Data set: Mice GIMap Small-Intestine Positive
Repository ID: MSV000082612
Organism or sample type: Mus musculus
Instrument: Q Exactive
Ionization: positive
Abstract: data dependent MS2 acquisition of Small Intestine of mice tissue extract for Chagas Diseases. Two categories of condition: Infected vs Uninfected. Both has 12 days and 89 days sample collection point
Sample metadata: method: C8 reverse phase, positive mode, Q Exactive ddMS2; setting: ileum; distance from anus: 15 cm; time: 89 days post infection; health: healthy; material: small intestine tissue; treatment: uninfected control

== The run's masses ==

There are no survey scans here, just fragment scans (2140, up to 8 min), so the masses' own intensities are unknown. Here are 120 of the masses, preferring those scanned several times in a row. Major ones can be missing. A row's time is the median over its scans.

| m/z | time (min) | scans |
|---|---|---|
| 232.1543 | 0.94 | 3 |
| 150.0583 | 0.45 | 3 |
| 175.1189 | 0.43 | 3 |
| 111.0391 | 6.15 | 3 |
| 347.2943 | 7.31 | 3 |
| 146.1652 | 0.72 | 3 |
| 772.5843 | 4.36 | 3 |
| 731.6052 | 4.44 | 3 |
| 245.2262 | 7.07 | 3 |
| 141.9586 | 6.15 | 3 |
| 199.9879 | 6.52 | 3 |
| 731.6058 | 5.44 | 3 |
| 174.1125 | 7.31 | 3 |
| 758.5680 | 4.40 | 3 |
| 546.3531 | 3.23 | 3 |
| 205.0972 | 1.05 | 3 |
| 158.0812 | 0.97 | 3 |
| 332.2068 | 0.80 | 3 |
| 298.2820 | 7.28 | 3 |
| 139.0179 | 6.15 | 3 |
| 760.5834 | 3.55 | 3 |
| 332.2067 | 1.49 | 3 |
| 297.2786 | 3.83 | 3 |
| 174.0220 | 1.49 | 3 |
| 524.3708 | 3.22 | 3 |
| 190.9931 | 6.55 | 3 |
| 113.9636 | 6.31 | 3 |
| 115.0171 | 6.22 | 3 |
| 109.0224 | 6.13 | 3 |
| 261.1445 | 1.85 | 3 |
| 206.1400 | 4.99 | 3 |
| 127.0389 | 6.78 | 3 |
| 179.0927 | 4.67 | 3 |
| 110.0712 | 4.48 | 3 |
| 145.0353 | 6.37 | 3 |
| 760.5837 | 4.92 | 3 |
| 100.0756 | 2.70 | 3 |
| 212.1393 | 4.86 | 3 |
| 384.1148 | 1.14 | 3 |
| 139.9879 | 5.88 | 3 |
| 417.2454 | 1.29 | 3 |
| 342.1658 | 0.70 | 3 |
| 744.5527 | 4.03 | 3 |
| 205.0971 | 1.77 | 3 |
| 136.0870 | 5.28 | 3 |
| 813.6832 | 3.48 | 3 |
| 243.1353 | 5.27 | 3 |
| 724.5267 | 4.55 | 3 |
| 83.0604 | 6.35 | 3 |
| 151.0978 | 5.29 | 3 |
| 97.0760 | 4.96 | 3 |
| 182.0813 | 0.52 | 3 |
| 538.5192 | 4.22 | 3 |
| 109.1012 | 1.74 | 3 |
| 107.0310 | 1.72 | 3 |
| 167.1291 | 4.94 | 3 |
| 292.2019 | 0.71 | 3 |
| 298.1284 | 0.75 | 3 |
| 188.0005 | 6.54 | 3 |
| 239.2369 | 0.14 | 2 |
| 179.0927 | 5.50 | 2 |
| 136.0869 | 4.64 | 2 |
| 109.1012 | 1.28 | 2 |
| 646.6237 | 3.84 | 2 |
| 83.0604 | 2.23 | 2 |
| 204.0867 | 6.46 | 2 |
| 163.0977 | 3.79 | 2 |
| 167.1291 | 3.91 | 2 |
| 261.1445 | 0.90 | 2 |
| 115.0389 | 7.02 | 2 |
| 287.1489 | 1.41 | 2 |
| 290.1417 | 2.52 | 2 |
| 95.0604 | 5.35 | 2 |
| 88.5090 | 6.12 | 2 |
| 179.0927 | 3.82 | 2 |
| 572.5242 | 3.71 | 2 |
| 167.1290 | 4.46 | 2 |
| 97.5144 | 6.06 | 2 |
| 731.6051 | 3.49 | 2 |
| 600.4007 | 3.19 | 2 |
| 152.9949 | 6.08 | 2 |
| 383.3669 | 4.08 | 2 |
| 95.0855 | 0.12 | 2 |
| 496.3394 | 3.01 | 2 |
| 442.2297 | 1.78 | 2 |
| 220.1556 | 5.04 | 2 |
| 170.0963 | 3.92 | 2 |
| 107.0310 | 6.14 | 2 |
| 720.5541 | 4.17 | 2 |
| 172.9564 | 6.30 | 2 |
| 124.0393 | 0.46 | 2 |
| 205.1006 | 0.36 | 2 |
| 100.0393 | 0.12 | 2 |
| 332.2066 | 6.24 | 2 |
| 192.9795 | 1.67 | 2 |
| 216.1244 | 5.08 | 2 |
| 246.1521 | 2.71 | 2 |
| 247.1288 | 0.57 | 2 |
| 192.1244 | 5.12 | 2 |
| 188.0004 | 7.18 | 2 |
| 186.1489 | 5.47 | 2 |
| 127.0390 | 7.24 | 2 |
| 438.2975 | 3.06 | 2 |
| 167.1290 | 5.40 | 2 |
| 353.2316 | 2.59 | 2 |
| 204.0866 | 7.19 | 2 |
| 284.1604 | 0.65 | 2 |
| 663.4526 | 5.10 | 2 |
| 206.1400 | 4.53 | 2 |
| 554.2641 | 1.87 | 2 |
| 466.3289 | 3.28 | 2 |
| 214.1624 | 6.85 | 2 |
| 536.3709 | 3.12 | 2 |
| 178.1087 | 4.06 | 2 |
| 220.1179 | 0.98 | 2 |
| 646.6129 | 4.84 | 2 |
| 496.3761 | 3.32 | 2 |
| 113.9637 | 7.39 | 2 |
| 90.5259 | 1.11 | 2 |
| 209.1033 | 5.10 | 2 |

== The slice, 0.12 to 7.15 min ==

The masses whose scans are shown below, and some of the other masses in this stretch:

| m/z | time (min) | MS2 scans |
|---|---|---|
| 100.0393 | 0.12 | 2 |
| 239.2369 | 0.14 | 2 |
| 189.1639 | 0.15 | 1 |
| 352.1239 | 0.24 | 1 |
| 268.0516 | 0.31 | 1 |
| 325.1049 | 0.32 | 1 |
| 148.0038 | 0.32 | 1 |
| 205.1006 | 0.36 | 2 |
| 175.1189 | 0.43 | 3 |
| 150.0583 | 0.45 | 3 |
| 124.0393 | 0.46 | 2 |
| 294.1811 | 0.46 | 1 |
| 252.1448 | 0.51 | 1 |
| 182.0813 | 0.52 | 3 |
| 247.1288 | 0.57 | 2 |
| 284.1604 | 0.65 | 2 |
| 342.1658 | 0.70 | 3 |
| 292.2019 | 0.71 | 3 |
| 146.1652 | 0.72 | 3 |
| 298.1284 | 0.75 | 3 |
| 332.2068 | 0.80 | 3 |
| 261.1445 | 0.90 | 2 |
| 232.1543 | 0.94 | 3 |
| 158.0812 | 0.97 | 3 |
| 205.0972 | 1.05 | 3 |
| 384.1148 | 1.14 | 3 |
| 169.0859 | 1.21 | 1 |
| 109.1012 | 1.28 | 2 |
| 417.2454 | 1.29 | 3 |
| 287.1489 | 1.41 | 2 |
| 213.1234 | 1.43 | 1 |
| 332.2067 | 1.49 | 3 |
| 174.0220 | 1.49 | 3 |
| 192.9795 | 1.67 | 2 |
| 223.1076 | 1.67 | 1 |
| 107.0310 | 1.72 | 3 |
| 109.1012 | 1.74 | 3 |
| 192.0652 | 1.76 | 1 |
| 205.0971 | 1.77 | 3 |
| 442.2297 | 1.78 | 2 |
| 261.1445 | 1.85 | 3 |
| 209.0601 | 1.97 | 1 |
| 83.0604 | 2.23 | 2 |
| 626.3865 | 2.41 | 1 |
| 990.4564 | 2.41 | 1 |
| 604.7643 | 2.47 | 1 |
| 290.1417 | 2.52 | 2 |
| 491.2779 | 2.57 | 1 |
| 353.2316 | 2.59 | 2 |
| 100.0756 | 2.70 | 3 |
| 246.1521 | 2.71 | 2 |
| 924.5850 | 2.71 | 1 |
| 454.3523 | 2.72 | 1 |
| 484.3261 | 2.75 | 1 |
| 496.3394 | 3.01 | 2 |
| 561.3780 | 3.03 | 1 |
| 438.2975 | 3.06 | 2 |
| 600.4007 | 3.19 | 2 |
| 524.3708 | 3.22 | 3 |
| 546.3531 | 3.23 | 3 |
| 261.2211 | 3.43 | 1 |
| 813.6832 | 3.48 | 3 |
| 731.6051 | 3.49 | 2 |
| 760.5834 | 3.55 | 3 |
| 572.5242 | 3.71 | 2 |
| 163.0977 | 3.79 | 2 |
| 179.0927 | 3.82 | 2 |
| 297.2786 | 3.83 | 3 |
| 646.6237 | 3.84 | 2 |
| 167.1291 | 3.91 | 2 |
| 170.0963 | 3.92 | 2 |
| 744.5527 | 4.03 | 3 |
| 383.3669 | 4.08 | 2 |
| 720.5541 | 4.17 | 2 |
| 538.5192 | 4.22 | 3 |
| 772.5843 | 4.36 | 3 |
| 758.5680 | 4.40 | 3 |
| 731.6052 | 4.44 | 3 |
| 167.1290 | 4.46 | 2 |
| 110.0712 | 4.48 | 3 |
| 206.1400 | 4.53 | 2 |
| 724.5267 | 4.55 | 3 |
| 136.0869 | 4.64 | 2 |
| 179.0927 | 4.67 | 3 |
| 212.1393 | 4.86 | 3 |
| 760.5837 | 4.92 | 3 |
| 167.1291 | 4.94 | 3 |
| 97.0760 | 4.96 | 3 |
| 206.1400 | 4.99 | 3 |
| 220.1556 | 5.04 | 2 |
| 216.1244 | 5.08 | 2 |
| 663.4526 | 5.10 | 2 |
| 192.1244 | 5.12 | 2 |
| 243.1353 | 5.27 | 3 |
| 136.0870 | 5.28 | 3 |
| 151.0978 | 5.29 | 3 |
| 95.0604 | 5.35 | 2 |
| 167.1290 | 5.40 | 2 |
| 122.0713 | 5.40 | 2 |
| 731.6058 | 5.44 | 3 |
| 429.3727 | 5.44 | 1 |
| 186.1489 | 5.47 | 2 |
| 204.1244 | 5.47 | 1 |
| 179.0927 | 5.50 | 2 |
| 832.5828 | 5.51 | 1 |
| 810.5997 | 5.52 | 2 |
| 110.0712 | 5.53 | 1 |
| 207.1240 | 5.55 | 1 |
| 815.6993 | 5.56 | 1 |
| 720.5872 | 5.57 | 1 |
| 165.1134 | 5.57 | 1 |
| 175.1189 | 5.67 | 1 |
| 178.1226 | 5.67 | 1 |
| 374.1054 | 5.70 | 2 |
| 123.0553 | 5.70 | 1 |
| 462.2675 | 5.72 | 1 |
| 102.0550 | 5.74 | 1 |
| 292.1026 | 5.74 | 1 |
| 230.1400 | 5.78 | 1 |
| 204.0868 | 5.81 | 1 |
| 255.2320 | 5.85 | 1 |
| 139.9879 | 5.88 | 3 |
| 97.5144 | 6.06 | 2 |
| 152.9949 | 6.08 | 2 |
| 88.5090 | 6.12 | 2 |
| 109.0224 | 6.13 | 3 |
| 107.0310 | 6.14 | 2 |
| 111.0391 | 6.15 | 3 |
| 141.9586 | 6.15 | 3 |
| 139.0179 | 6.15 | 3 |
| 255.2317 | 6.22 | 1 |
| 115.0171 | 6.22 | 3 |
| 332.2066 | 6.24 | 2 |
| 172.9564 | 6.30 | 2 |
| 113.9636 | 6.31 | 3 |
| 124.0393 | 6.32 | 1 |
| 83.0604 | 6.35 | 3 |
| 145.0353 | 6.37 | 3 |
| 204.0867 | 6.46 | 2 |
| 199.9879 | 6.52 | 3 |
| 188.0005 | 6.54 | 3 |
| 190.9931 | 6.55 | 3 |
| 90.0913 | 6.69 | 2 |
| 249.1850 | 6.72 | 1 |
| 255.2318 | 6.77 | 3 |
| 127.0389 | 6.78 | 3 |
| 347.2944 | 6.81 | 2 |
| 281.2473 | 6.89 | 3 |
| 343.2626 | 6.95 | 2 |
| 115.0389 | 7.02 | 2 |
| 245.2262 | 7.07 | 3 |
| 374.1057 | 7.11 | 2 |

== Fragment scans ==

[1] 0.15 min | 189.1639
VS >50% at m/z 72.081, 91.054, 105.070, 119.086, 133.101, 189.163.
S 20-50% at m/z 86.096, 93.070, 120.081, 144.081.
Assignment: Neutral losses: C4H8 to 133.101. By mass alone: 133.101 C10H13+, 119.086 C9H11+, 105.070 C8H9+, 93.070 C7H9+, 91.054 C7H7+. No confident formula. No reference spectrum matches.

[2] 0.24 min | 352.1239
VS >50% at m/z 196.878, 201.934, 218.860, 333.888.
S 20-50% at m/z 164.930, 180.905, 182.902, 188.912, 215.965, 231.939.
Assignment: Ion formula C13H22NO10+; adduct and structure open. This scan alone may not settle the call. Much of the strong signal is not assigned to this ion.

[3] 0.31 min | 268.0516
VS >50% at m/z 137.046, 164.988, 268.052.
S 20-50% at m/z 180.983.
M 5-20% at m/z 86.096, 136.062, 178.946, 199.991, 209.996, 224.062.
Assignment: Best ion formula, uncertain: C9H15KN3O2S+. This ion alone may not settle the call.

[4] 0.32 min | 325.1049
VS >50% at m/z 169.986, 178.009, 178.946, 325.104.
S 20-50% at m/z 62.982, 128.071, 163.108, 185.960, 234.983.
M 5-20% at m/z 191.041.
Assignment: By mass alone: 163.108 C6H15N2O3+, 128.071 C6H10NO2+. No confident formula. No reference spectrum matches.

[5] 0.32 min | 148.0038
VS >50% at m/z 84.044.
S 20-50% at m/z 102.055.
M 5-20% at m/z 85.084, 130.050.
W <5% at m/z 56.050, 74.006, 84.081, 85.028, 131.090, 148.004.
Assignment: Ion formula C2H7NNaO3S+; adduct and structure open. This ion alone may not settle the call. Much of the strong signal is not assigned to this ion.

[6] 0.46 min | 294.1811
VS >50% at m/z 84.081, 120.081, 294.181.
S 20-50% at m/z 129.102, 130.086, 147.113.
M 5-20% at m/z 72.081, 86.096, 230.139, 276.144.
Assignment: [M+H]+ of C15H23N3O3; a weak lead is phenylalanyllysine, NCCCCC(NC(=O)C(N)Cc1ccccc1)C(=O)O or something close to it.
Fragment ions: 294.181 C15H24N3O3+ (precursor) | 147.113 C6H15N2O2+ | 130.086 C6H12NO2+ | 129.102 C6H13N2O+ | 120.081 C8H10N+ | 86.096 C5H12N+ | 84.081 C5H10N+ | 72.081 C4H10N+

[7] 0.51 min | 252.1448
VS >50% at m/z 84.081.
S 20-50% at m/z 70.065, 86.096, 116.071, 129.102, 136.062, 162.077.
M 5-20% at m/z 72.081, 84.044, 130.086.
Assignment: Neutral losses: C6H12O6 to 72.081. By mass alone: 162.077 C7H8N5+, 136.062 C5H6N5+, 130.086 C6H12NO2+, 129.102 C6H13N2O+, 116.071 C5H10NO2+, 86.096 C5H12N+, 84.081 C5H10N+, 72.081 C4H10N+, 70.065 C4H8N+. Ranked ion formulas (unconfirmed): C11H18N5O2+, score 0.29. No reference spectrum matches.

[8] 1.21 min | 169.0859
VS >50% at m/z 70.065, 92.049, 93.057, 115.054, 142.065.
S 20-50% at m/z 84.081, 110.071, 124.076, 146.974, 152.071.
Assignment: Neutral losses: 3 H2O to 115.054. By mass alone: 124.076 C7H10NO+, 110.071 C5H8N3+, 92.049 C6H6N+. No confident formula. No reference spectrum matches.

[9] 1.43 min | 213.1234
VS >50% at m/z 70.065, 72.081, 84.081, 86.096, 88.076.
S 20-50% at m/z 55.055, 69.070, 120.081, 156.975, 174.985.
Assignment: Tentatively Butabarbital, CCC(C)C1(CC)C(=O)N=C(O)NC1=O (C10H16N2O3, [M+H]+).
Ranked candidates for C10H16N2O3 [M+H]+: Butabarbital, CCC(C)C1(CC)C(=O)N=C(O)NC1=O: 0.58 | none of these: 0.42
Fragment ions: 120.081 C8H10N+ (C2H7NO3 lost) | 88.076 C4H10NO+ | 86.096 C5H12N+ | 84.081 C5H10N+ | 72.081 C4H10N+ | 70.065 C4H8N+ | 69.070 C5H9+ | 55.055 C4H7+

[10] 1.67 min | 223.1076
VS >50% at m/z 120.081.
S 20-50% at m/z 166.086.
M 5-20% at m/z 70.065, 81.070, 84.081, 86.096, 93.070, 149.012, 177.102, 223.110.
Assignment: [M+H]+ of C11H14N2O3; probably Glycyl-phenylalanine, NCC(=O)NC(Cc1ccccc1)C(=O)O or a near isomer. This scan alone may not settle the call.
Fragment ions: 223.110 C11H15N2O3+ (precursor) | 177.102 C10H13N2O+ (CH2O2 lost) | 166.086 C9H12NO2+ (C2H3NO lost) | 120.081 C8H10N+ | 93.070 C7H9+ | 86.096 C5H12N+ | 84.081 C5H10N+ | 81.070 C6H9+ | 70.065 C4H8N+

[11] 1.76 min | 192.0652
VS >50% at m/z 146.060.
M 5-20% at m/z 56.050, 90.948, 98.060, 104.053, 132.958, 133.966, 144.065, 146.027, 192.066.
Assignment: [M+H]+ of C10H9NO3; probably 5-hydroxyindole-3-acetic acid, O=C(O)Cc1c[nH]c2ccc(O)cc12 or a near isomer.
Ranked candidates for C10H9NO3 [M+H]+: 5-hydroxyindole-3-acetic acid, O=C(O)Cc1c[nH]c2ccc(O)cc12: 0.36 | (2-oxo-2,3-dihydro-1H-indol-3-yl)acetic acid, O=C(O)CC1C(O)=Nc2ccccc21: 0.07 | none of these: 0.57
Fragment ions: 192.066 C10H10NO3+ (precursor) | 146.060 C9H8NO+ (CH2O2 lost) | 56.050 C3H6N+

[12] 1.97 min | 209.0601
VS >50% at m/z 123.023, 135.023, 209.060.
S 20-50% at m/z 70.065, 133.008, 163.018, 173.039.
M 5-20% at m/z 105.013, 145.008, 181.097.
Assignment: Neutral losses: 2 H2O to 173.039, C2H6O to 163.018. By mass alone: 70.065 C4H8N+. No confident formula. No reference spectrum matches.

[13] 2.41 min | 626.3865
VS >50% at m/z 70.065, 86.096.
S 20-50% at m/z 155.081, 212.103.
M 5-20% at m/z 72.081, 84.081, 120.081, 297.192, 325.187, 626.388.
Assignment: [M+H]+ of C29H51N7O8; a weak lead is CCC(C)C(NC(=O)CNC(=O)C(CC(C)C)NC(=O)C1CCCN1)C(=O)NC(C(=O)NCC(=O)NCC(=O)O)C(C)CC or something close to it.
Fragment ions: 626.388 C29H52N7O8+ (precursor) | 325.187 C15H25N4O4+ | 297.192 C14H25N4O3+ | 212.103 C9H14N3O3+ | 155.081 C7H11N2O2+ | 120.081 C8H10N+ | 86.096 C5H12N+ | 84.081 C5H10N+ | 72.081 C4H10N+ | 70.065 C4H8N+

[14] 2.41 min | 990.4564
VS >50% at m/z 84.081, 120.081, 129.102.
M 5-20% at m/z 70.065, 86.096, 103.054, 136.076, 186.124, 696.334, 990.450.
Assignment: By mass alone: 136.076 C8H10NO+, 129.102 C6H13N2O+, 120.081 C8H10N+, 103.054 C8H7+, 86.096 C5H12N+, 84.081 C5H10N+, 70.065 C4H8N+. No confident formula. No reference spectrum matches.

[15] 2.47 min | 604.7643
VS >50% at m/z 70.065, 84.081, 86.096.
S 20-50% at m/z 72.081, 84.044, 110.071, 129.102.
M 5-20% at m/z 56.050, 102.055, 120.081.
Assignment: By mass alone: 129.102 C6H13N2O+, 120.081 C8H10N+, 110.071 C5H8N3+, 102.055 C4H8NO2+, 86.096 C5H12N+, 84.081 C5H10N+, 84.044 C4H6NO+, 72.081 C4H10N+, 70.065 C4H8N+, 56.050 C3H6N+. No confident formula. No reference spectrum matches.

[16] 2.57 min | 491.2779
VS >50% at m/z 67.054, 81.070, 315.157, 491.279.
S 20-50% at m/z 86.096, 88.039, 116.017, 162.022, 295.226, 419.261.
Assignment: By mass alone: 88.039 C3H6NO2+, 86.096 C5H12N+, 81.070 C6H9+, 67.054 C5H7+. No confident formula. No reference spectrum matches.

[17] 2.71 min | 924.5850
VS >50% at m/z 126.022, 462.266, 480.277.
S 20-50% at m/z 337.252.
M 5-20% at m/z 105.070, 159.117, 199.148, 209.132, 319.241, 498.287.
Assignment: By mass alone: 159.117 C12H15+, 105.070 C8H9+. No confident formula. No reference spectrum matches.

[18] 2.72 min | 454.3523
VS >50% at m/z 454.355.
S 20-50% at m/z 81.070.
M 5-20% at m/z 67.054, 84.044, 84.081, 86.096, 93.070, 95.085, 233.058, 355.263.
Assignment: Tentatively the lipid CAR 19:2;O (C26H47NO5, [M+H]+).
Fragment ions: 454.355 C26H48NO5+ (precursor) | 355.263 C24H35O2+ | 95.085 C7H11+ | 93.070 C7H9+ | 86.096 C5H12N+ | 84.081 C5H10N+ | 84.044 C4H6NO+ | 81.070 C6H9+ | 67.054 C5H7+

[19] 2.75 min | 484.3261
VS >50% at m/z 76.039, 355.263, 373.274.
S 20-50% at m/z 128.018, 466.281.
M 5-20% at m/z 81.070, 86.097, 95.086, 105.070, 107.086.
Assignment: Best ion formula, uncertain: C26H46NO7+.
Fragment ions: 373.274 C24H37O3+ | 355.263 C24H35O2+ | 107.086 C8H11+ | 105.070 C8H9+ | 95.086 C7H11+ | 86.097 C5H12N+ | 81.070 C6H9+ | 76.039 C2H6NO2+

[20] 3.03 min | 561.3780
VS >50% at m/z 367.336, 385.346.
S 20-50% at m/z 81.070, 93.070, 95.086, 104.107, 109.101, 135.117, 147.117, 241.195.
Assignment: Neutral losses: C6H8O6 to 385.346. By mass alone: 147.117 C11H15+, 135.117 C10H15+, 109.101 C8H13+, 104.107 C5H14NO+, 95.086 C7H11+, 93.070 C7H9+, 81.070 C6H9+. No confident formula. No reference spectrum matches.

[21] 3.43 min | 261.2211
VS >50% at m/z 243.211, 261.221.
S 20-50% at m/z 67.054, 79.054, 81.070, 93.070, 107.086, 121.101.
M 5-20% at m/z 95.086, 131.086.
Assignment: Tentatively the lipid FA 18:3 (C18H30O2, [M+H-H2O]+).
Fragment ions: 261.221 C18H29O+ (precursor) | 243.211 C18H27+ (H2O lost) | 131.086 C10H11+ | 121.101 C9H13+ | 107.086 C8H11+ | 95.086 C7H11+ | 93.070 C7H9+ | 81.070 C6H9+ | 79.054 C6H7+ | 67.054 C5H7+

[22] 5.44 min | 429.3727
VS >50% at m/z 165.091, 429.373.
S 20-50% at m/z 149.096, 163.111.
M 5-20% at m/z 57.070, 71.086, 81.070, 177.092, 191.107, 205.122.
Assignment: Ion formula C29H49O2+; adduct and structure open.
Ranked candidates for C29H48O2 [M+H]+: Cc1c(C)c2c(c(C)c1O)CCC(C)(C=CCC(C)CCCC(C)CCCC(C)C)O2: 0.26 | none of these: 0.74
Fragment ions: 429.373 C29H49O2+ (precursor) | 205.122 C13H17O2+ | 191.107 C12H15O2+ | 177.092 C11H13O2+ | 165.091 C10H13O2+ | 163.111 C11H15O+ | 149.096 C10H13O+ | 81.070 C6H9+ | 71.086 C5H11+ | 57.070 C4H9+

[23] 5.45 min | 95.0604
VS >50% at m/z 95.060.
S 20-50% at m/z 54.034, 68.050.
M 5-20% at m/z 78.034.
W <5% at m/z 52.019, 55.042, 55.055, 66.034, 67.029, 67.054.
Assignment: Ion formula C5H7N2+; adduct and structure open.
Fragment ions: 95.060 C5H7N2+ (precursor) | 78.034 C5H4N+ (NH3 lost) | 68.050 C4H6N+ (HCN lost) | 67.029 C3H3N2+ (C2H4 lost) | 66.034 C4H4N+ (CH3N lost) | 54.034 C3H4N+ (C2H3N lost)

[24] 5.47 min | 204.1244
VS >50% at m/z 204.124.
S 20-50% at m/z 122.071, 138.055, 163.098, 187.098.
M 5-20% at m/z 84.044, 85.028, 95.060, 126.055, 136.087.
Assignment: Ion formula C10H14N5+; adduct and structure open.
Fragment ions: 204.124 C10H14N5+ (precursor) | 187.098 C10H11N4+ (NH3 lost) | 163.098 C8H11N4+ (C2H3N lost) | 136.087 C7H10N3+ (C3H4N2 lost) | 122.071 C6H8N3+ (C4H6N2 lost) | 95.060 C5H7N2+

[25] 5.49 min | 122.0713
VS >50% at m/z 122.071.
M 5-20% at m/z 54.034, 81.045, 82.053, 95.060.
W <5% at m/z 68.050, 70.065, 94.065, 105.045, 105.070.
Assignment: Ion formula C6H8N3+; adduct and structure open.
Fragment ions: 122.071 C6H8N3+ (precursor) | 105.045 C6H5N2+ (NH3 lost) | 95.060 C5H7N2+ (HCN lost) | 81.045 C4H5N2+ (C2H3N lost) | 68.050 C4H6N+ (C2H2N2 lost) | 54.034 C3H4N+ (C3H4N2 lost)

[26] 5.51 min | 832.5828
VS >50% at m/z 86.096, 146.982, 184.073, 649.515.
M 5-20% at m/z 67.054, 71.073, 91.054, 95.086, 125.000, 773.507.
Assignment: Best ion formula, uncertain: C46H84NNaO8P+. Likely class: Glycerophospholipids.
Fragment ions: 773.507 C43H75NaO8P+ (C3H9N lost) | 146.982 C2H5NaO4P+ | 95.086 C7H11+ | 91.054 C7H7+ | 86.096 C5H12N+ | 67.054 C5H7+

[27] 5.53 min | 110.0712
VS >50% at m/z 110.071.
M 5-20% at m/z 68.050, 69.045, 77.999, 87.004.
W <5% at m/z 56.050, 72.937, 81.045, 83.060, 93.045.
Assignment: Ion formula C5H8N3+; adduct and structure open.
Fragment ions: 110.071 C5H8N3+ (precursor) | 93.045 C5H5N2+ (NH3 lost) | 83.060 C4H7N2+ (HCN lost) | 81.045 C4H5N2+ (CH3N lost) | 69.045 C3H5N2+ (C2H3N lost) | 68.050 C4H6N+ (CH2N2 lost) | 56.050 C3H6N+ (C2H2N2 lost)

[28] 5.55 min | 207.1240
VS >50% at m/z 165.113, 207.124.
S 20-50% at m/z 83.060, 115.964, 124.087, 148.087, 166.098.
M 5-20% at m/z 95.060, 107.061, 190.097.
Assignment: C10H15N4O+; most likely C10H14N4O as [M+H]+. No structure assigned.
Fragment ions: 207.124 C10H15N4O+ (precursor) | 190.097 C10H12N3O+ (NH3 lost) | 166.098 C8H12N3O+ (C2H3N lost) | 165.113 C8H13N4+ (C2H2O lost) | 148.087 C8H10N3+ (C2H5NO lost) | 124.087 C6H10N3+ (C4H5NO lost) | 107.061 C6H7N2+ | 95.060 C5H7N2+ | 83.060 C4H7N2+

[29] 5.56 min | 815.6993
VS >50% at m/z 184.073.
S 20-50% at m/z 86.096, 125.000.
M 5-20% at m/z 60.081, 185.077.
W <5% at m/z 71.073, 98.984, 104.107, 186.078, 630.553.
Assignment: Fragments are those of a sphingomyelin. Mass fits SM 42:1;O2, C47H95N2O6P, as [M+H]+. Sum composition; the individual chains are not resolved.
Fragment ions: 184.073 C5H15NO4P+ | 125.000 C2H6O4P+ | 86.096 C5H12N+ | 60.081 C3H10N+

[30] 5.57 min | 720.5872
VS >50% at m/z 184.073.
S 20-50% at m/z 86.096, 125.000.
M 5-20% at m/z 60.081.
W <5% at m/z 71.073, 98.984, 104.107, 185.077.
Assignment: [M+H]+ of PC O-32:0, C40H82NO7P (rule-based lipid annotation). Only the total of carbons and double bonds is known.
Fragment ions: 184.073 C5H15NO4P+ | 125.000 C2H6O4P+ | 86.096 C5H12N+ | 60.081 C3H10N+

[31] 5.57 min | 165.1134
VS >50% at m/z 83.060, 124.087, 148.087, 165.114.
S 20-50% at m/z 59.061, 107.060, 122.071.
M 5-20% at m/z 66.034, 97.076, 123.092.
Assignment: Ion formula C8H13N4+; adduct and structure open.
Fragment ions: 165.114 C8H13N4+ (precursor) | 148.087 C8H10N3+ (NH3 lost) | 124.087 C6H10N3+ (C2H3N lost) | 123.092 C7H11N2+ (CH2N2 lost) | 122.071 C6H8N3+ (C2H5N lost) | 107.060 C6H7N2+ (C2H6N2 lost) | 97.076 C5H9N2+ (C3H4N2 lost) | 83.060 C4H7N2+ (C4H6N2 lost) | 66.034 C4H4N+ (C4H9N3 lost) | 59.061 C2H7N2+

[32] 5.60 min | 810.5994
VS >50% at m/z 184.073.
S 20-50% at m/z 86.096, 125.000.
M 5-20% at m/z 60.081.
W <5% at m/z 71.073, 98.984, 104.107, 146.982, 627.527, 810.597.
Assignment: C46H85NO8P+; most likely C46H84NO8P as [M+H]+. No structure assigned.
Fragment ions: 810.597 C46H85NO8P+ (precursor) | 184.073 C5H15NO4P+ | 125.000 C2H6O4P+ | 86.096 C5H12N+ | 60.081 C3H10N+

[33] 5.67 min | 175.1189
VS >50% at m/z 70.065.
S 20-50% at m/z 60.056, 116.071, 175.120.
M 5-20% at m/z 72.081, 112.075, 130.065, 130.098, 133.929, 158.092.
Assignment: C6H15N4O2+; most likely C6H14N4O2 as [M+H]+. No structure assigned. Likely class: Carboxylic acids and derivatives.
Ranked candidates for C6H14N4O2 [M+H]+: Arginine, NC(N)=NCCCC(N)C(=O)O: 0.39 | none of these: 0.61
Fragment ions: 175.120 C6H15N4O2+ (precursor) | 158.092 C6H12N3O2+ (NH3 lost) | 130.098 C5H12N3O+ (CH3NO lost) | 116.071 C5H10NO2+ (CH5N3 lost) | 72.081 C4H10N+ | 70.065 C4H8N+

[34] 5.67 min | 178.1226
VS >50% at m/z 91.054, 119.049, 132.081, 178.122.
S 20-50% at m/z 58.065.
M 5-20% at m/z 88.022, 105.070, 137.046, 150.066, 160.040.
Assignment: Ion formula C11H16NO+; adduct and structure open.
Fragment ions: 178.122 C11H16NO+ (precursor) | 132.081 C9H10N+ (C2H6O lost) | 119.049 C8H7O+ (C3H9N lost) | 105.070 C8H9+ (C3H7NO lost) | 91.054 C7H7+ (C4H9NO lost) | 58.065 C3H8N+

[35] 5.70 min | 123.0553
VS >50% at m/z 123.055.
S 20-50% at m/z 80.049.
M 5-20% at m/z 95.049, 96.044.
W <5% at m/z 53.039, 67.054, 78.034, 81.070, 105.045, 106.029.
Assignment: C6H6N2O, [M+H]+: Nicotinamide or an isomer (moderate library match). NC(=O)c1cccnc1 Ambiguous: Isonicotinamide (NC(=O)c1ccncc1) fits too.
Fragment ions: 123.055 C6H7N2O+ (precursor) | 106.029 C6H4NO+ (NH3 lost) | 96.044 C5H6NO+ (HCN lost) | 80.049 C5H6N+ (HNCO lost) | 78.034 C5H4N+ (CH3NO lost) | 53.039 C4H5+ (C2H2N2O lost)

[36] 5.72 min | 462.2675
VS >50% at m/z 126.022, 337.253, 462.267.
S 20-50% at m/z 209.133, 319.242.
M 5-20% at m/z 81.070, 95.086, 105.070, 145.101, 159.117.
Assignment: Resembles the [M+H-2H2O]+ spectrum of Taurocholic acid (CC(CCC(=O)NCCS(=O)(=O)O)C1CCC2C3C(O)CC4CC(O)CCC4(C)C3CC(O)C12C, m/z 480.2778); the precursor differs by -H2O. 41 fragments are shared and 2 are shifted. Ion formula C26H40NO4S+. The formula is firmer than the structure.
Fragment ions: 462.267 C26H40NO4S+ (precursor) | 337.253 C24H33O+ | 319.242 C24H31+ | 209.133 C16H17+ | 159.117 C12H15+ | 145.101 C11H13+ | 126.022 C2H8NO3S+ | 105.070 C8H9+ | 95.086 C7H11+ | 81.070 C6H9+

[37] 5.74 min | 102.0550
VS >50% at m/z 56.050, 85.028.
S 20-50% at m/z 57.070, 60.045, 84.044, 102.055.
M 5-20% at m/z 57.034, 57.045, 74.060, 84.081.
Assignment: Ion formula C4H8NO2+; adduct and structure open.
Ranked candidates: Homoserine lactone, NC1CCOC1=O as [M+H]+: 0.12 | 2-aminobut-3-enoic acid, C=CC(N)C(=O)O as [M+H]+: 0.06 | 4-aminooxolan-2-one, NC1COC(=O)C1 as [M+H]+: 0.05 | .gamma.-Amino-.beta.-hydroxybutyric acid, NCC(O)CC(=O)O as [M+H-H2O]+: 0.05 | 5-aminooxolan-2-one, NC1CCC(=O)O1 as [M+H]+: 0.04 | none of these: 0.68
Fragment ions: 102.055 C4H8NO2+ (precursor) | 85.028 C4H5O2+ (NH3 lost) | 84.044 C4H6NO+ (H2O lost) | 74.060 C3H8NO+ (CO lost) | 60.045 C2H6NO+ (C2H2O lost) | 57.034 C3H5O+ (CH3NO lost) | 56.050 C3H6N+ (CH2O2 lost)

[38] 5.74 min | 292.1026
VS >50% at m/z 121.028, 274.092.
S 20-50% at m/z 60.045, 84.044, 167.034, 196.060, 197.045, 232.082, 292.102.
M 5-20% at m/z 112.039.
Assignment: Ion formula C11H18NO8+; adduct and structure open. Likely class: Organooxygen compounds.
Fragment ions: 292.102 C11H18NO8+ (precursor) | 274.092 C11H16NO7+ (H2O lost) | 232.082 C9H14NO6+ (C2H4O2 lost) | 197.045 C9H9O5+ | 196.060 C9H10NO4+ | 167.034 C8H7O4+ | 121.028 C7H5O2+ | 112.039 C5H6NO2+ | 84.044 C4H6NO+ | 60.045 C2H6NO+

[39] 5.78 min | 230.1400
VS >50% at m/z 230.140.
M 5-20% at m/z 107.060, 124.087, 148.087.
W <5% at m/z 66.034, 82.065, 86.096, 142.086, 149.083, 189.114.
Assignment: Ion formula C12H16N5+; adduct and structure open. Likely class: Diazines.
Fragment ions: 230.140 C12H16N5+ (precursor) | 189.114 C10H13N4+ (C2H3N lost) | 149.083 C7H9N4+ (C5H7N lost) | 148.087 C8H10N3+ (C4H6N2 lost) | 124.087 C6H10N3+ | 107.060 C6H7N2+ | 86.096 C5H12N+ | 82.065 C5H8N+ | 66.034 C4H4N+

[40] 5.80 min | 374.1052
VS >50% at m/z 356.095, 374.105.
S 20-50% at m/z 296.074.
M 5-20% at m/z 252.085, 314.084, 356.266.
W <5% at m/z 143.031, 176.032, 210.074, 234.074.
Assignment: Level 3: related to the [M+Na]+ ion of N-acetylneuraminate, CC(=O)NC1C(O)CC(O)(C(=O)O)OC1C(O)C(O)CO, with +C2H2O (+42.0106 Da). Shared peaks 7, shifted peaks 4. That gives C13H21NO10 ([M+Na]+). Likely change: an acetyl group added. The link is tentative.
Fragment ions: 374.105 C13H21NNaO10+ (precursor) | 356.095 C13H19NNaO9+ (H2O lost) | 314.084 C11H17NNaO8+ (C2H4O2 lost) | 296.074 C11H15NNaO7+ (C2H6O3 lost) | 252.085 C10H15NNaO5+ | 234.074 C10H13NNaO4+ | 210.074 C8H13NNaO4+ | 176.032 C7H7NNaO3+ | 143.031 C4H8NaO4+

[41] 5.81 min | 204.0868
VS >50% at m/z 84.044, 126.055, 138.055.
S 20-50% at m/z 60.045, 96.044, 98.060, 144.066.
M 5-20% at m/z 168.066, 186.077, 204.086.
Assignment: C8H15NO6, seen as [M+H-H2O]+. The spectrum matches N-acetylglucosamine, OC1C(CO)OC(O)C(NC(C)=O)C1O (MSI level 2). The isomer N-Acetyl-D-Mannosamine (CC(=O)NC(C=O)C(O)C(O)C(O)CO) fits about as well.
Fragment ions: 204.086 C8H14NO5+ (precursor) | 186.077 C8H12NO4+ (H2O lost) | 168.066 C8H10NO3+ (2 H2O lost) | 144.066 C6H10NO3+ (C2H4O2 lost) | 138.055 C7H8NO2+ | 126.055 C6H8NO2+ (C2H6O3 lost) | 98.060 C5H8NO+ | 96.044 C5H6NO+ | 84.044 C4H6NO+ | 60.045 C2H6NO+

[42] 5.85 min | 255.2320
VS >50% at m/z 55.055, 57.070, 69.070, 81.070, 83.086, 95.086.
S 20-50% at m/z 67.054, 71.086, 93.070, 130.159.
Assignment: Neutral formula C16H32O3 ([M+H-H2O]+); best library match 16-hydroxypalmitic acid, SMILES O=C(O)CCCCCCCCCCCCCCCO. Chain, branch and double-bond positions are not determined.
Fragment ions: 95.086 C7H11+ | 93.070 C7H9+ | 83.086 C6H11+ | 81.070 C6H9+ | 71.086 C5H11+ | 69.070 C5H9+ | 67.054 C5H7+ | 57.070 C4H9+ | 55.055 C4H7+

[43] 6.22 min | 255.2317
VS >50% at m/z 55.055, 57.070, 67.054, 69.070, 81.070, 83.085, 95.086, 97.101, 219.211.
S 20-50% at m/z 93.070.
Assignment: Level 2: 16-hydroxypalmitic acid | C16H32O3 | [M+H-H2O]+ | O=C(O)CCCCCCCCCCCCCCCO In shorthand, FA 16:0;O. The spectrum does not place double bonds or branches.
Fragment ions: 219.211 C16H27+ (2 H2O lost) | 97.101 C7H13+ | 95.086 C7H11+ | 93.070 C7H9+ | 83.085 C6H11+ | 81.070 C6H9+ | 69.070 C5H9+ | 67.054 C5H7+ | 57.070 C4H9+ | 55.055 C4H7+

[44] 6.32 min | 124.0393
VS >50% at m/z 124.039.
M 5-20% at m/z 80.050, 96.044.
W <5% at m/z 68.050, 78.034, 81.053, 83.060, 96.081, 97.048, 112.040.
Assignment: nicotinic acid, C6H5NO2, [M+H]+, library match (level 2). SMILES O=C(O)c1cccnc1 Alternative with the same formula: Isonicotinic acid (O=C(O)c1ccncc1).
Fragment ions: 124.039 C6H6NO2+ (precursor) | 96.044 C5H6NO+ (CO lost) | 80.050 C5H6N+ (CO2 lost) | 78.034 C5H4N+ (CH2O2 lost) | 68.050 C4H6N+ (C2O2 lost)

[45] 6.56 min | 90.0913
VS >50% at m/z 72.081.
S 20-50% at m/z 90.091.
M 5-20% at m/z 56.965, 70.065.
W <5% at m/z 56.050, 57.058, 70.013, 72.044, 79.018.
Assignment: C4H12NO+; most likely C4H11NO as [M+H]+. No structure assigned.
Ranked candidates for C4H11NO [M+H]+: Dimethylethanolamine, CN(C)CCO: 0.50 | none of these: 0.50
Fragment ions: 90.091 C4H12NO+ (precursor) | 72.081 C4H10N+ (H2O lost)

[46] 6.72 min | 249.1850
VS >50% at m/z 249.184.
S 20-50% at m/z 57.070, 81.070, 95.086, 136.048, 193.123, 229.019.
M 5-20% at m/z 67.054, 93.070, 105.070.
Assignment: Ion formula C16H25O2+; adduct and structure open.
Fragment ions: 249.184 C16H25O2+ (precursor) | 193.123 C12H17O2+ (C4H8 lost) | 105.070 C8H9+ | 95.086 C7H11+ | 93.070 C7H9+ | 81.070 C6H9+ | 67.054 C5H7+ | 57.070 C4H9+

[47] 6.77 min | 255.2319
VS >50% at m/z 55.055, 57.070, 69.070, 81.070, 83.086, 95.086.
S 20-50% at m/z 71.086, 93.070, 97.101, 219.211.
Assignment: Ion formula C16H31O2+; adduct and structure open. Likely class: Fatty Acyls.
Fragment ions: 219.211 C16H27+ (2 H2O lost) | 97.101 C7H13+ | 95.086 C7H11+ | 93.070 C7H9+ | 83.086 C6H11+ | 81.070 C6H9+ | 71.086 C5H11+ | 69.070 C5H9+ | 57.070 C4H9+ | 55.055 C4H7+

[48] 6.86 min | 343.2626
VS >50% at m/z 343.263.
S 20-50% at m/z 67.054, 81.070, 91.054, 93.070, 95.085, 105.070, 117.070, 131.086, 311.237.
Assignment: Ion formula C23H35O2+; adduct and structure open.
Fragment ions: 343.263 C23H35O2+ (precursor) | 311.237 C22H31O+ (CH4O lost) | 131.086 C10H11+ | 117.070 C9H9+ | 105.070 C8H9+ | 95.085 C7H11+ | 93.070 C7H9+ | 91.054 C7H7+ | 81.070 C6H9+ | 67.054 C5H7+

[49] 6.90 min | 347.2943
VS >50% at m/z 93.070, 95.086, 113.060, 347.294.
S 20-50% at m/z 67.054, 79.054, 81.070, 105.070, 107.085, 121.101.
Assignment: Ion formula C23H39O2+; adduct and structure open.
Fragment ions: 347.294 C23H39O2+ (precursor) | 121.101 C9H13+ | 113.060 C6H9O2+ | 107.085 C8H11+ | 105.070 C8H9+ | 95.086 C7H11+ | 93.070 C7H9+ | 81.070 C6H9+ | 79.054 C6H7+ | 67.054 C5H7+

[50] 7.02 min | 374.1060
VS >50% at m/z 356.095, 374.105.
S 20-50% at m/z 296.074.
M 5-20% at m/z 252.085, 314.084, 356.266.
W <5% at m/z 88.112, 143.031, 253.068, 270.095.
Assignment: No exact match. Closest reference: N-acetylneuraminate, CC(=O)NC1C(O)CC(O)(C(=O)O)OC1C(O)C(O)CO ([M+Na]+ 332.0952), shifted by +42.0106 (+C2H2O). 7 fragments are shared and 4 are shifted. Ion C13H21NNaO10+, neutral C13H21NO10. The formula is firmer than the structure.
Fragment ions: 374.105 C13H21NNaO10+ (precursor) | 356.095 C13H19NNaO9+ (H2O lost) | 314.084 C11H17NNaO8+ (C2H4O2 lost) | 296.074 C11H15NNaO7+ (C2H6O3 lost) | 270.095 C10H17NNaO6+ | 253.068 C10H14NaO6+ | 252.085 C10H15NNaO5+ | 143.031 C4H8NaO4+

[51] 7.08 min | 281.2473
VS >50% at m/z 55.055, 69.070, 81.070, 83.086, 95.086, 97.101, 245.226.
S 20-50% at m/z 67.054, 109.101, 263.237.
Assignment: Ion formula C18H33O2+; adduct and structure open.
Fragment ions: 263.237 C18H31O+ (H2O lost) | 245.226 C18H29+ (2 H2O lost) | 109.101 C8H13+ | 97.101 C7H13+ | 95.086 C7H11+ | 83.086 C6H11+ | 81.070 C6H9+ | 69.070 C5H9+ | 67.054 C5H7+ | 55.055 C4H7+

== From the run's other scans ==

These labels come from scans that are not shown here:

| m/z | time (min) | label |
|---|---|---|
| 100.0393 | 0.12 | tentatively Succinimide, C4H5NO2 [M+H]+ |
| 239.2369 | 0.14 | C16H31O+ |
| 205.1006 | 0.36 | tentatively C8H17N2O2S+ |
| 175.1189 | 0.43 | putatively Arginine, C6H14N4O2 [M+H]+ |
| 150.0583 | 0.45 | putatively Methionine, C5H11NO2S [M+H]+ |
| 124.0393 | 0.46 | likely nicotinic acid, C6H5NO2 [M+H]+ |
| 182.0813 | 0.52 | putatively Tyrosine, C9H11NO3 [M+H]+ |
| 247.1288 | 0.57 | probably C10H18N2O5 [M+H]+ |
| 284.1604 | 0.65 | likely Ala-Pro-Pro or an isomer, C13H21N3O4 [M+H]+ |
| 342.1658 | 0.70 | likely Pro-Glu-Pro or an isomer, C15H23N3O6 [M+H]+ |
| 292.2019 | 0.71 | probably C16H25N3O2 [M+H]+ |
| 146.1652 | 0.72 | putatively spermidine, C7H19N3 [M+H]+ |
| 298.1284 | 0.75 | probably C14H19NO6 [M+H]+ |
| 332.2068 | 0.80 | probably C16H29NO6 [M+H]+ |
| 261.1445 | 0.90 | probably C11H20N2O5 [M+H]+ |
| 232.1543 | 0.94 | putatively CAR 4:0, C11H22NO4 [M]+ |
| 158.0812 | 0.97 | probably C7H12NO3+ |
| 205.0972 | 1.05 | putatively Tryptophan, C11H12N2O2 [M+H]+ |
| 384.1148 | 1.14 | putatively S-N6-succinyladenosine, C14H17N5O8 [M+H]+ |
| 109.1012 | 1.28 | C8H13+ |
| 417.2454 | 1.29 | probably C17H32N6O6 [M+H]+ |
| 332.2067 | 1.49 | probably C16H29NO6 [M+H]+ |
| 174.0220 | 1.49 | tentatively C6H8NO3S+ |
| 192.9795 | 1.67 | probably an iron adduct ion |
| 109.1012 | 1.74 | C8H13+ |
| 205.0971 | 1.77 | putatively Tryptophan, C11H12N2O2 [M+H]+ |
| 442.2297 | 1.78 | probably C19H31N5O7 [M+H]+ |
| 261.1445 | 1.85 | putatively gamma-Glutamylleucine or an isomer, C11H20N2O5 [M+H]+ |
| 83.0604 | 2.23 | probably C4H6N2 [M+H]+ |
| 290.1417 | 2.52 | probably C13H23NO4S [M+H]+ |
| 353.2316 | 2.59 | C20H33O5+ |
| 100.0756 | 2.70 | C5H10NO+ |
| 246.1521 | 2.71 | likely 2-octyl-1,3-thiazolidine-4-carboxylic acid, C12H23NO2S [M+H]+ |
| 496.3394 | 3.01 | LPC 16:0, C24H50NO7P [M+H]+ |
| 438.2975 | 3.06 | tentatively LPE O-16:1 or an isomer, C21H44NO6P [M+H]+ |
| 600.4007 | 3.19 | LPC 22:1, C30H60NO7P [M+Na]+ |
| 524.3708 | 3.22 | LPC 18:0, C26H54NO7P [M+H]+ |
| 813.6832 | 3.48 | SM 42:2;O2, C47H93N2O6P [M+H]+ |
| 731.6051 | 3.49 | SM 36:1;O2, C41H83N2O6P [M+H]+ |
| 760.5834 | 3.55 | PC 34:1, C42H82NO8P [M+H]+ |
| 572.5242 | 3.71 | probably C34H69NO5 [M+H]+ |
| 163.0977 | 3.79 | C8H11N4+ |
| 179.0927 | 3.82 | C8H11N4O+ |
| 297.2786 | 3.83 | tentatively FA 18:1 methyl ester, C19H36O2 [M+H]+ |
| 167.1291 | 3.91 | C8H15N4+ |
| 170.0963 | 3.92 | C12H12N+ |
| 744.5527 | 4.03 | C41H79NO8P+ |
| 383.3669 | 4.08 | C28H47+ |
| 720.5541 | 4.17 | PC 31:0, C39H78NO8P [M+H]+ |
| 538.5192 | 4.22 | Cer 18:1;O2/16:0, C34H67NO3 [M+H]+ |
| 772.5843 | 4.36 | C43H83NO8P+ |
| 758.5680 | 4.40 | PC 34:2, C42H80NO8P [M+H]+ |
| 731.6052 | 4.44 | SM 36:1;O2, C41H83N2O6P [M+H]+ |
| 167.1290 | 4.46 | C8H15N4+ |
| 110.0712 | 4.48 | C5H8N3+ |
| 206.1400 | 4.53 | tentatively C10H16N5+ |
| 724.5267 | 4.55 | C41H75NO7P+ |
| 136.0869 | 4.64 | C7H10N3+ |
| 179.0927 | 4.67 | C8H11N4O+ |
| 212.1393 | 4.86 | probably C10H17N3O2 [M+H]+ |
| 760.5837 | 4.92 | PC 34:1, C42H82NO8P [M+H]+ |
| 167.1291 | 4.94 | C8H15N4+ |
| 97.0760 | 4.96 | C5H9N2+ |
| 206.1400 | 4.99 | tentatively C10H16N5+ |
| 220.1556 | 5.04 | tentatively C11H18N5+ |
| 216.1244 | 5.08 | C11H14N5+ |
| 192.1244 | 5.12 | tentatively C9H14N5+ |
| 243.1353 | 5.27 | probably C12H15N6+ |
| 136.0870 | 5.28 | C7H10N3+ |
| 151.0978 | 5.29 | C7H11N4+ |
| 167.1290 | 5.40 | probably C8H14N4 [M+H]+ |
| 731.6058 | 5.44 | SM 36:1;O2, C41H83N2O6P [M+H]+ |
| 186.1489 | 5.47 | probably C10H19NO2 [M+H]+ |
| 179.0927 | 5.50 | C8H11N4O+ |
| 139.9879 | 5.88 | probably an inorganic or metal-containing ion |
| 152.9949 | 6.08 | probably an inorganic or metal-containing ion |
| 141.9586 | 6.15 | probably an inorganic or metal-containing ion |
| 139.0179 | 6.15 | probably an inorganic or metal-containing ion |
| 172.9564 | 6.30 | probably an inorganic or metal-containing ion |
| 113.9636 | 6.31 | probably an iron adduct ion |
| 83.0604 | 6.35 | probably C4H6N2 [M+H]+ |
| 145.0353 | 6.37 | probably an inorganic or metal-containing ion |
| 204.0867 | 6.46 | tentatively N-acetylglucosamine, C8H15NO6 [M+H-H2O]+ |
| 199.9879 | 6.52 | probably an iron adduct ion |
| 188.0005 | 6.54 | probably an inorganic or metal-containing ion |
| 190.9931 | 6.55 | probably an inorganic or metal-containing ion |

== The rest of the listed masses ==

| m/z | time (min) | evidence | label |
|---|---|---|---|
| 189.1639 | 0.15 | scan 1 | unassigned |
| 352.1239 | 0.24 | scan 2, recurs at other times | probably C13H22NO10+ (the spectrum may be mixed) (perhaps background, or a peak's tail) |
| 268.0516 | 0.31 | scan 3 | tentatively C9H15KN3O2S+ |
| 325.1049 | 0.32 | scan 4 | unassigned |
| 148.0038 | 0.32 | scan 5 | probably C2H7NNaO3S+ (the spectrum may be mixed) |
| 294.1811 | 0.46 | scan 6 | tentatively phenylalanyllysine or an isomer, C15H23N3O3 [M+H]+ |
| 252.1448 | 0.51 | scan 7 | unassigned |
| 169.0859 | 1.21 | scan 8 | unassigned |
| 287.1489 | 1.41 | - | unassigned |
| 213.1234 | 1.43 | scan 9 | tentatively Butabarbital, C10H16N2O3 [M+H]+ |
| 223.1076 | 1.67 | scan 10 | likely Glycyl-phenylalanine or an isomer, C11H14N2O3 [M+H]+ |
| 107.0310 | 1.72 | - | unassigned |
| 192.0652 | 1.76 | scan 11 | likely 5-hydroxyindole-3-acetic acid or an isomer, C10H9NO3 [M+H]+ |
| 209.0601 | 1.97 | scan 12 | unassigned |
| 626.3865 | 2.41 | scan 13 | tentatively CCC(C)C(NC(=O)CNC(=O)C(CC(C)C)NC(=O)C1CCCN1)C(=O)NC(C(=O)NCC(=O)NCC(=O)O)C(C)CC or an isomer, C29H51N7O8 [M+H]+ |
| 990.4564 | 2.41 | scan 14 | unassigned |
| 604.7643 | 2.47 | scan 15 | unassigned |
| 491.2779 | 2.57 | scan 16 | unassigned |
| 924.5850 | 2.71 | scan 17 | unassigned |
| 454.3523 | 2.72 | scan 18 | tentatively CAR 19:2;O, C26H47NO5 [M+H]+ |
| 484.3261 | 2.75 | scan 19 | tentatively C26H46NO7+ |
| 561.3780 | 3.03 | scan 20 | unassigned |
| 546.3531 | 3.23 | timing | probably [M+Na]+ of the molecule that gives 524.3708 (LPC 18:0) |
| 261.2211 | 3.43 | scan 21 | tentatively FA 18:3, C18H30O2 [M+H-H2O]+ |
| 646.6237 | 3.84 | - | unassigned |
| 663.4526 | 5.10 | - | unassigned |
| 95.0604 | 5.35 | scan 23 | C5H7N2+ |
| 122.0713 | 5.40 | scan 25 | C6H8N3+ |
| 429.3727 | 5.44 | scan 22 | C29H49O2+ |
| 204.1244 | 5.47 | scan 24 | C10H14N5+ |
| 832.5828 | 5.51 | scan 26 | tentatively C46H84NNaO8P+ |
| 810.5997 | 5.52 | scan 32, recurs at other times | probably C46H84NO8P [M+H]+ (perhaps background, or a peak's tail) |
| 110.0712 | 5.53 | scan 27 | C5H8N3+ |
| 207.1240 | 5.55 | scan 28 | probably C10H14N4O [M+H]+ |
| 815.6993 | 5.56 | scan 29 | SM 42:1;O2, C47H95N2O6P [M+H]+ |
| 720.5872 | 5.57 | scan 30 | PC O-32:0, C40H82NO7P [M+H]+ |
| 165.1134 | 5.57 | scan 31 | C8H13N4+ |
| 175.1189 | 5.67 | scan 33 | probably C6H14N4O2 [M+H]+ |
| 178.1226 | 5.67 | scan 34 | C11H16NO+ |
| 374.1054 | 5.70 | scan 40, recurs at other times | probably C13H21NO10 [M+Na]+ (perhaps background, or a peak's tail) |
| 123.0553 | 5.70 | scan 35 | tentatively Nicotinamide or an isomer, C6H6N2O [M+H]+ |
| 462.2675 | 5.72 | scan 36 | C26H40NO4S+ |
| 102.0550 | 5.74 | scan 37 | C4H8NO2+ |
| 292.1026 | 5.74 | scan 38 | C11H18NO8+ |
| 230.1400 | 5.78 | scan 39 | C12H16N5+ |
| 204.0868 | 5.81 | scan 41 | putatively N-acetylglucosamine or an isomer, C8H15NO6 [M+H-H2O]+ |
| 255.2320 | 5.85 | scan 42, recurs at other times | putatively 16-hydroxypalmitic acid or an isomer, C16H32O3 [M+H-H2O]+ (perhaps background, or a peak's tail) |
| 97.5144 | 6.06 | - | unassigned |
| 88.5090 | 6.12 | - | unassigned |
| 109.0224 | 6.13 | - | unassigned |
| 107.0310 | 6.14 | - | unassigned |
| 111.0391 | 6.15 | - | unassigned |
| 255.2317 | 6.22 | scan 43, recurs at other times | putatively 16-hydroxypalmitic acid or an isomer, C16H32O3 [M+H-H2O]+ (perhaps background, or a peak's tail) |
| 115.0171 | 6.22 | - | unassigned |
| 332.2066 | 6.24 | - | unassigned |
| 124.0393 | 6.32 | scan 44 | putatively nicotinic acid or an isomer, C6H5NO2 [M+H]+ |
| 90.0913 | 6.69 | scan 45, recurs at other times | probably C4H11NO [M+H]+ (perhaps background, or a peak's tail) |
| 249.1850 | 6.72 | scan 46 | C16H25O2+ |
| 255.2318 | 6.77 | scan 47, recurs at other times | C16H31O2+ (perhaps background, or a peak's tail) |
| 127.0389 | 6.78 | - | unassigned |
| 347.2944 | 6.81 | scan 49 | C23H39O2+ |
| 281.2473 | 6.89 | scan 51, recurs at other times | C18H33O2+ (perhaps background, or a peak's tail) |
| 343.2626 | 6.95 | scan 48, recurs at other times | C23H35O2+ (perhaps background, or a peak's tail) |
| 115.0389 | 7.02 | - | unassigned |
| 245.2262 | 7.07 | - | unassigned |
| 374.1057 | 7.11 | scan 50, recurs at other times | probably C13H21NO10 [M+Na]+ (perhaps background, or a peak's tail) |

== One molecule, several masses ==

- At 3.22 min, 2 masses probably come from one molecule, LPC 18:0 (C26H54NO7P): 524.3708 [M+H]+ and 546.3531 [M+Na]+.